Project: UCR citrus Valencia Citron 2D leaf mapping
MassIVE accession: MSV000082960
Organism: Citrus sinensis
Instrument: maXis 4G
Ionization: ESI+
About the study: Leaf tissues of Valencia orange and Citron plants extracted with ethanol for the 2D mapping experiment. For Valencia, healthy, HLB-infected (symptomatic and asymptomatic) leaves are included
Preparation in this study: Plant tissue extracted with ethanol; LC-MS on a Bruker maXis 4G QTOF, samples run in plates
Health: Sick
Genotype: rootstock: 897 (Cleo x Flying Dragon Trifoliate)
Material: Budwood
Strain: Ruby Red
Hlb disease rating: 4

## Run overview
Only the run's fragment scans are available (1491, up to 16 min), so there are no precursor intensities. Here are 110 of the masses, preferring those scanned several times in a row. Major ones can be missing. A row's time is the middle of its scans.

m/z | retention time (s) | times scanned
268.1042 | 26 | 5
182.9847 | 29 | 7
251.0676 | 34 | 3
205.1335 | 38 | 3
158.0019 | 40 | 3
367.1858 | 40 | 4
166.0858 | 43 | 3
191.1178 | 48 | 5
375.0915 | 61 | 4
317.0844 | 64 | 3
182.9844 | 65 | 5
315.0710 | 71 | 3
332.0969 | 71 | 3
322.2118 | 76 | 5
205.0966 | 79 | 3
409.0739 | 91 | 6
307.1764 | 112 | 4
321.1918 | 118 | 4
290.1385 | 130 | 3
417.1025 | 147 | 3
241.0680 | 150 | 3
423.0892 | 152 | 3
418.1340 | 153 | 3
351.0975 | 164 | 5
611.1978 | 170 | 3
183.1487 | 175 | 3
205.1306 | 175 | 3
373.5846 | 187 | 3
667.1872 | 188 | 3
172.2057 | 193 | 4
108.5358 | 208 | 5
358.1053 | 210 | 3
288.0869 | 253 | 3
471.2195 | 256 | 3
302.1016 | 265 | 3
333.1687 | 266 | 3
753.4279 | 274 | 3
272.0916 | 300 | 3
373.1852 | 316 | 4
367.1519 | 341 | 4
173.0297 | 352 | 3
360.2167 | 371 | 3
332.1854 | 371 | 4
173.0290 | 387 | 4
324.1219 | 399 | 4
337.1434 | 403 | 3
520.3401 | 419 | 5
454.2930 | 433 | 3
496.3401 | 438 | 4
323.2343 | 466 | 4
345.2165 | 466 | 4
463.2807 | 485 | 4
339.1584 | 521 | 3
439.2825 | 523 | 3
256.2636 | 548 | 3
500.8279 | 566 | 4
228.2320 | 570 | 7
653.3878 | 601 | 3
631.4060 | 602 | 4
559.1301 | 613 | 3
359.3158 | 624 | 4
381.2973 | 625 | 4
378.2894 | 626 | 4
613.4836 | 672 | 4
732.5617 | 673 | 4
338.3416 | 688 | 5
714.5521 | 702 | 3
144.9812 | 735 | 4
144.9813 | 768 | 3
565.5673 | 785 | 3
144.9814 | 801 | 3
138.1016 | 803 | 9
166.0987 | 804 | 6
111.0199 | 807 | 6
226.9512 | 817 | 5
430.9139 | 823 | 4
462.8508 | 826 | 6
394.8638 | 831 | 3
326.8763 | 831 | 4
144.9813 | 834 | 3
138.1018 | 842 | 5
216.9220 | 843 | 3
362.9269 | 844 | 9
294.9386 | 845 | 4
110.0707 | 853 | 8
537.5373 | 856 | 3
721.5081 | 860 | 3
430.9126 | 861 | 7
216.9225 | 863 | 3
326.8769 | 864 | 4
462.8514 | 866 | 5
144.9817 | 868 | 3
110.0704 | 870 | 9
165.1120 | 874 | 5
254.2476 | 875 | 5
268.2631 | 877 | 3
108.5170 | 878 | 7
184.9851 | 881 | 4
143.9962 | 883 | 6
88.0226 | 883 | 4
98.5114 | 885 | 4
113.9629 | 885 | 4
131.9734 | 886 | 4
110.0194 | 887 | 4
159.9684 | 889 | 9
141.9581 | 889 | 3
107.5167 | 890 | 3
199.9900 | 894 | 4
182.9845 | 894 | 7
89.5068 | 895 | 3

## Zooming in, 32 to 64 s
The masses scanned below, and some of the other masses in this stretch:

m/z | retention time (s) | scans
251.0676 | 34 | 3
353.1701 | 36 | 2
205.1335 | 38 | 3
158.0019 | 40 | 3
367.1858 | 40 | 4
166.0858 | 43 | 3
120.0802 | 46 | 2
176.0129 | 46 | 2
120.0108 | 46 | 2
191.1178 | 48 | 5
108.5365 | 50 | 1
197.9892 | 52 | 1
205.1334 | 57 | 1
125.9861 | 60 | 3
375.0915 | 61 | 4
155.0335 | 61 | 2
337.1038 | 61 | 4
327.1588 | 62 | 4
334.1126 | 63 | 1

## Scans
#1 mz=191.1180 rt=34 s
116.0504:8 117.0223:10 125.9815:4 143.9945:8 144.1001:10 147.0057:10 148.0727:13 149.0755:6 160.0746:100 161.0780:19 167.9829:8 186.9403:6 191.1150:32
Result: Ion C11H15N2O+, likely [M+H]+ of C11H14N2O; structure open. Class: Indoles and derivatives. A better scan would help confirm this.
Chance of each structure for C11H14N2O [M+H]+:
N-Methylserotonin, CNCCc1c[nH]c2ccc(O)cc12, p=0.22
Norpsilocin, CNCCc1c[nH]c2cccc(O)c12, p=0.06
alline, CN1CCC2(O)c3ccccc3NC12, p=0.04
something else, p=0.68
Annotated peaks:
116.0504 C8H6N+ (loss of C3H9NO)
160.0746 C10H10NO+ (loss of CH5N)

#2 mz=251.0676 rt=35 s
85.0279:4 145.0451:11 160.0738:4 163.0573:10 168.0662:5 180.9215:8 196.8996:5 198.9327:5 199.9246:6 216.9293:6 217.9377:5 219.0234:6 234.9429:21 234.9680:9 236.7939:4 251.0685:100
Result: Ion formula probably C14H12NaO3+. This ion alone may not settle the call.

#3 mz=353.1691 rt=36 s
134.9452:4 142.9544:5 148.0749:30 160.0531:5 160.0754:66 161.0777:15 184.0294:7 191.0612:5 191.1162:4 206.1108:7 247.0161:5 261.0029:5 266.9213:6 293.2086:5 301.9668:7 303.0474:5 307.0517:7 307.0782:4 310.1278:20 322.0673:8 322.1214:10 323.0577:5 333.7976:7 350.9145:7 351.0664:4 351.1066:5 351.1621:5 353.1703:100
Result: [M+H]+ of C17H24N2O6; a weak lead is CNCCc1c[nH]c2ccc(OC3OC(CO)C(O)C(O)C3O)cc12 or something close to it. A better scan would help confirm this.
Annotated peaks:
148.0749 C9H10NO+
160.0754 C10H10NO+
191.0612 C13H7N2+
191.1162 C11H15N2O+
310.1278 C15H20NO6+ (loss of C2H5N)
353.1703 C17H25N2O6+ (precursor)

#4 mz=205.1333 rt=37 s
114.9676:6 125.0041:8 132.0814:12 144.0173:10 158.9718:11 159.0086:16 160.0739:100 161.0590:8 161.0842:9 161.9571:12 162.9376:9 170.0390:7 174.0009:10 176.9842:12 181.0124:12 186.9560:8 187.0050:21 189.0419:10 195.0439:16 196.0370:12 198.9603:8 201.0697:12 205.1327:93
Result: Ion formula probably C12H17N2O+. Some main peaks are unassigned, so the spectrum may be mixed.

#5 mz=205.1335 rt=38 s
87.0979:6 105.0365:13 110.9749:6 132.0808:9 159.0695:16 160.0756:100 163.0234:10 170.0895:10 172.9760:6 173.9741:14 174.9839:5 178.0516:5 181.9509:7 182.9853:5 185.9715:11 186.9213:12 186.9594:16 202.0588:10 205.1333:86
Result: Ion C12H17N2O+, likely [M+H]+ of C12H16N2O; structure open.

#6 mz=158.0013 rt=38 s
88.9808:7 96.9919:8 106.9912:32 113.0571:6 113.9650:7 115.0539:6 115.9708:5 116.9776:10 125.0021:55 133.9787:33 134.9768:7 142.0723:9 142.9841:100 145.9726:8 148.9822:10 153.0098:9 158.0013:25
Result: Likely inorganic or metal-containing ion.

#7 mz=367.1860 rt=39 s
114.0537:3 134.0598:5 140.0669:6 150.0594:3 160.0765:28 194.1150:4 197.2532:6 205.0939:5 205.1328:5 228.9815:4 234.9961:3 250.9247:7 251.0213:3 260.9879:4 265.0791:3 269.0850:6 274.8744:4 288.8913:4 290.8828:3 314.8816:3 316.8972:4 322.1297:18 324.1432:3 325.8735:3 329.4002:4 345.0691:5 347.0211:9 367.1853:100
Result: Ion formula C18H27N2O6+; adduct and structure open. A better scan would help confirm this.

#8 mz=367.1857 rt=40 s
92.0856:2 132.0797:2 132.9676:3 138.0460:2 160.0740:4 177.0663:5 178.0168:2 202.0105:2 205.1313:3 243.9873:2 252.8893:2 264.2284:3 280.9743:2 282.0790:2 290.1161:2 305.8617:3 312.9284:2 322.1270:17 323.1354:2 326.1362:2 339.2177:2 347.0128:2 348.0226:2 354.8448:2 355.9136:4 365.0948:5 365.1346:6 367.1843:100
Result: Ion formula C18H27N2O6+; adduct and structure open. A better scan would help confirm this.

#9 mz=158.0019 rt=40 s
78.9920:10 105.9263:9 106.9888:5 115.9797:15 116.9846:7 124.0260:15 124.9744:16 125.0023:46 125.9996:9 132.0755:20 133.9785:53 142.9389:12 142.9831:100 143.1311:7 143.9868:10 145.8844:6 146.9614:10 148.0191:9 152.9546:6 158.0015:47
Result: Likely inorganic or metal-containing ion.

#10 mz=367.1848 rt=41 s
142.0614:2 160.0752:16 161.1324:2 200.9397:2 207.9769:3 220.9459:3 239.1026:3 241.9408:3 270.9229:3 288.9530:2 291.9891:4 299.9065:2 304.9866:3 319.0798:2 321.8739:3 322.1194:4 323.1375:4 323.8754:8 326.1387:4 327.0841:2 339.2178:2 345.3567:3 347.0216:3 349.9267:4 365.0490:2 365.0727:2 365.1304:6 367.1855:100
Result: Ion formula C18H27N2O6+; adduct and structure open. A better scan would help confirm this.

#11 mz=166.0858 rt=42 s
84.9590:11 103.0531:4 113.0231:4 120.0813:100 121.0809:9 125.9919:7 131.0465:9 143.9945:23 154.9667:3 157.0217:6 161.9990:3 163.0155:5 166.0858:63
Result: Ion C9H12NO2+, likely [M+H]+ of C9H11NO2; structure open. A better scan would help confirm this.
Chance of each structure for C9H11NO2 [M+H]+:
Phenylalanine, NC(Cc1ccccc1)C(=O)O, p=0.31
4-ethenyl-5-methyl-3,4-dihydropyridine-6-carboxylic acid, C=CC1CC=NC(C(=O)O)=C1C, p=0.03
something else, p=0.66
Annotated peaks:
120.0813 C8H10N+ (loss of CH2O2)
166.0858 C9H12NO2+ (precursor)

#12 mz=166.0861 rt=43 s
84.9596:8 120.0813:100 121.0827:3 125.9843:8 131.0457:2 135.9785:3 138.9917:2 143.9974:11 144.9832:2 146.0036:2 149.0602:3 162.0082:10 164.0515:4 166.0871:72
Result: [M+H]+ of C9H11NO2: Phenylalanine, NC(Cc1ccccc1)C(=O)O. A better scan would help confirm this.
Chance of each structure for C9H11NO2 [M+H]+:
Phenylalanine, NC(Cc1ccccc1)C(=O)O, p=0.91
something else, p=0.09
Annotated peaks:
120.0813 C8H10N+ phenylalanine immonium
166.0871 C9H12NO2+ (precursor)

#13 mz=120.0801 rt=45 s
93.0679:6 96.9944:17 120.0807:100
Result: Ion formula C8H10N+; adduct and structure open. A better scan would help confirm this.

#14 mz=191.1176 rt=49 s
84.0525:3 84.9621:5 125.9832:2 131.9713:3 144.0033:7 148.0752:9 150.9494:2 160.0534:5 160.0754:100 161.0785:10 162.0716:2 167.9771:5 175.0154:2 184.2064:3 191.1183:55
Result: Ion C11H15N2O+, likely [M+H]+ of C11H14N2O; structure open. Class: Indoles and derivatives. A better scan would help confirm this.
Chance of each structure for C11H14N2O [M+H]+:
N-Methylserotonin, CNCCc1c[nH]c2ccc(O)cc12, p=0.22
Norpsilocin, CNCCc1c[nH]c2cccc(O)c12, p=0.06
alline, CN1CCC2(O)c3ccccc3NC12, p=0.04
something else, p=0.68
Annotated peaks:
148.0752 C9H10NO+ (loss of C2H5N)
160.0754 C10H10NO+ (loss of CH5N)
191.1183 C11H15N2O+ (precursor)

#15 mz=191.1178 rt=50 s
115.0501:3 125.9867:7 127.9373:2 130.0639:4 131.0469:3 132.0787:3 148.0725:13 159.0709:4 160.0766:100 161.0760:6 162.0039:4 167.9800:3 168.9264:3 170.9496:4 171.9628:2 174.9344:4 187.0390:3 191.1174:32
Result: Ion C11H15N2O+, likely [M+H]+ of C11H14N2O; structure open. Class: Indoles and derivatives. A better scan would help confirm this.
Chance of each structure for C11H14N2O [M+H]+:
N-Methylserotonin, CNCCc1c[nH]c2ccc(O)cc12, p=0.22
Norpsilocin, CNCCc1c[nH]c2cccc(O)c12, p=0.06
alline, CN1CCC2(O)c3ccccc3NC12, p=0.04
something else, p=0.68
Annotated peaks:
160.0766 C10H10NO+ (loss of CH5N)
191.1174 C11H15N2O+ (precursor)

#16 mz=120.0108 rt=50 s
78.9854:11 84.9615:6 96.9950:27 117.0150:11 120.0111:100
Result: Ion formula probably C3H6NO2S+. A better scan would help confirm this.

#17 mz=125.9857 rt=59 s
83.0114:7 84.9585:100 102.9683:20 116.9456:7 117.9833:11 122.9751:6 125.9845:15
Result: Reads as magnesium adduct ion (MgC3H4NOS+).

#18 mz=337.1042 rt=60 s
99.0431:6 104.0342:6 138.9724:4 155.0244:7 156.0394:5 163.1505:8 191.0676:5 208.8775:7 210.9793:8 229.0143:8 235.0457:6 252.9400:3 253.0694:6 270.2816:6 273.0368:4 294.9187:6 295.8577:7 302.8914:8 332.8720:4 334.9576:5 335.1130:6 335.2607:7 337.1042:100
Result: Ion formula probably C18H18NaO5+. This ion alone may not settle the call.

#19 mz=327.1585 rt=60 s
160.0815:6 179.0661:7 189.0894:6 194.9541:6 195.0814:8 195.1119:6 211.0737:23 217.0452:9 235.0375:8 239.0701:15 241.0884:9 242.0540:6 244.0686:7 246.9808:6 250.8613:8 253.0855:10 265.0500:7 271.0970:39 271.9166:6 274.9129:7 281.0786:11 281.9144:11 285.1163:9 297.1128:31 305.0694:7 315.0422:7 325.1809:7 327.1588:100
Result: Ion formula probably C20H23O4+.

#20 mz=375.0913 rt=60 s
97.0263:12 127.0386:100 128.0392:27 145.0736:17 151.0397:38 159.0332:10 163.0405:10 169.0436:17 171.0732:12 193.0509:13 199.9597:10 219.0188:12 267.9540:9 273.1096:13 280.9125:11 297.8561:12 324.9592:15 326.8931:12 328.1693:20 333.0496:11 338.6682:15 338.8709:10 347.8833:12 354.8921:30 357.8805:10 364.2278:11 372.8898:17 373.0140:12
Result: Ion formula probably C15H19O11+. A better scan would help confirm this. Some main peaks are unassigned, so the spectrum may be mixed.

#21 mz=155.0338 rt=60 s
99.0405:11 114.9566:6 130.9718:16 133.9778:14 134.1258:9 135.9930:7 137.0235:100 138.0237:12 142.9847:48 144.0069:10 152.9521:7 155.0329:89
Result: Ion formula C7H7O4+; adduct and structure open. A better scan would help confirm this.

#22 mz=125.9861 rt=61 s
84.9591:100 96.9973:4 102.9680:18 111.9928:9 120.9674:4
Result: Reads as calcium adduct ion (CaC3H4NO2+).

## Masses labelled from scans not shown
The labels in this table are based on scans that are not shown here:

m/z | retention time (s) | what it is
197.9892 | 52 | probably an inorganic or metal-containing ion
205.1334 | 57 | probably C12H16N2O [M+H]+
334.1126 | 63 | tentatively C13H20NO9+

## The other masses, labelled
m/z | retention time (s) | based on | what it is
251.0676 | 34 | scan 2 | tentatively C14H12NaO3+
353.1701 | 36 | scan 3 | tentatively CNCCc1c[nH]c2ccc(OC3OC(CO)C(O)C(O)C3O)cc12 or an isomer, C17H24N2O6 [M+H]+
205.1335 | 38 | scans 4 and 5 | probably C12H16N2O [M+H]+
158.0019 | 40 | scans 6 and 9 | probably an inorganic or metal-containing ion
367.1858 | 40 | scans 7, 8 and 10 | probably C18H27N2O6+
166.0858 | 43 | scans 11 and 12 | likely Phenylalanine, C9H11NO2 [M+H]+
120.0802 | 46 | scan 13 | probably C8H10N+
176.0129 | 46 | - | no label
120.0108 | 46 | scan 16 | tentatively C3H6NO2S+
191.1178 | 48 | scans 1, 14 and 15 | probably C11H14N2O [M+H]+
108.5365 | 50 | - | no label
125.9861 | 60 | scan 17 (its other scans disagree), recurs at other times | probably a magnesium adduct ion (perhaps background, or a peak's tail)
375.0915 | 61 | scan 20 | tentatively C15H19O11+ (the spectrum may be mixed)
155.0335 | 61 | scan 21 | probably C7H7O4+
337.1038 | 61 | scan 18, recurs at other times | tentatively C18H18NaO5+ (perhaps background, or a peak's tail)
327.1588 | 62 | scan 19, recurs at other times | tentatively C20H23O4+ (perhaps background, or a peak's tail)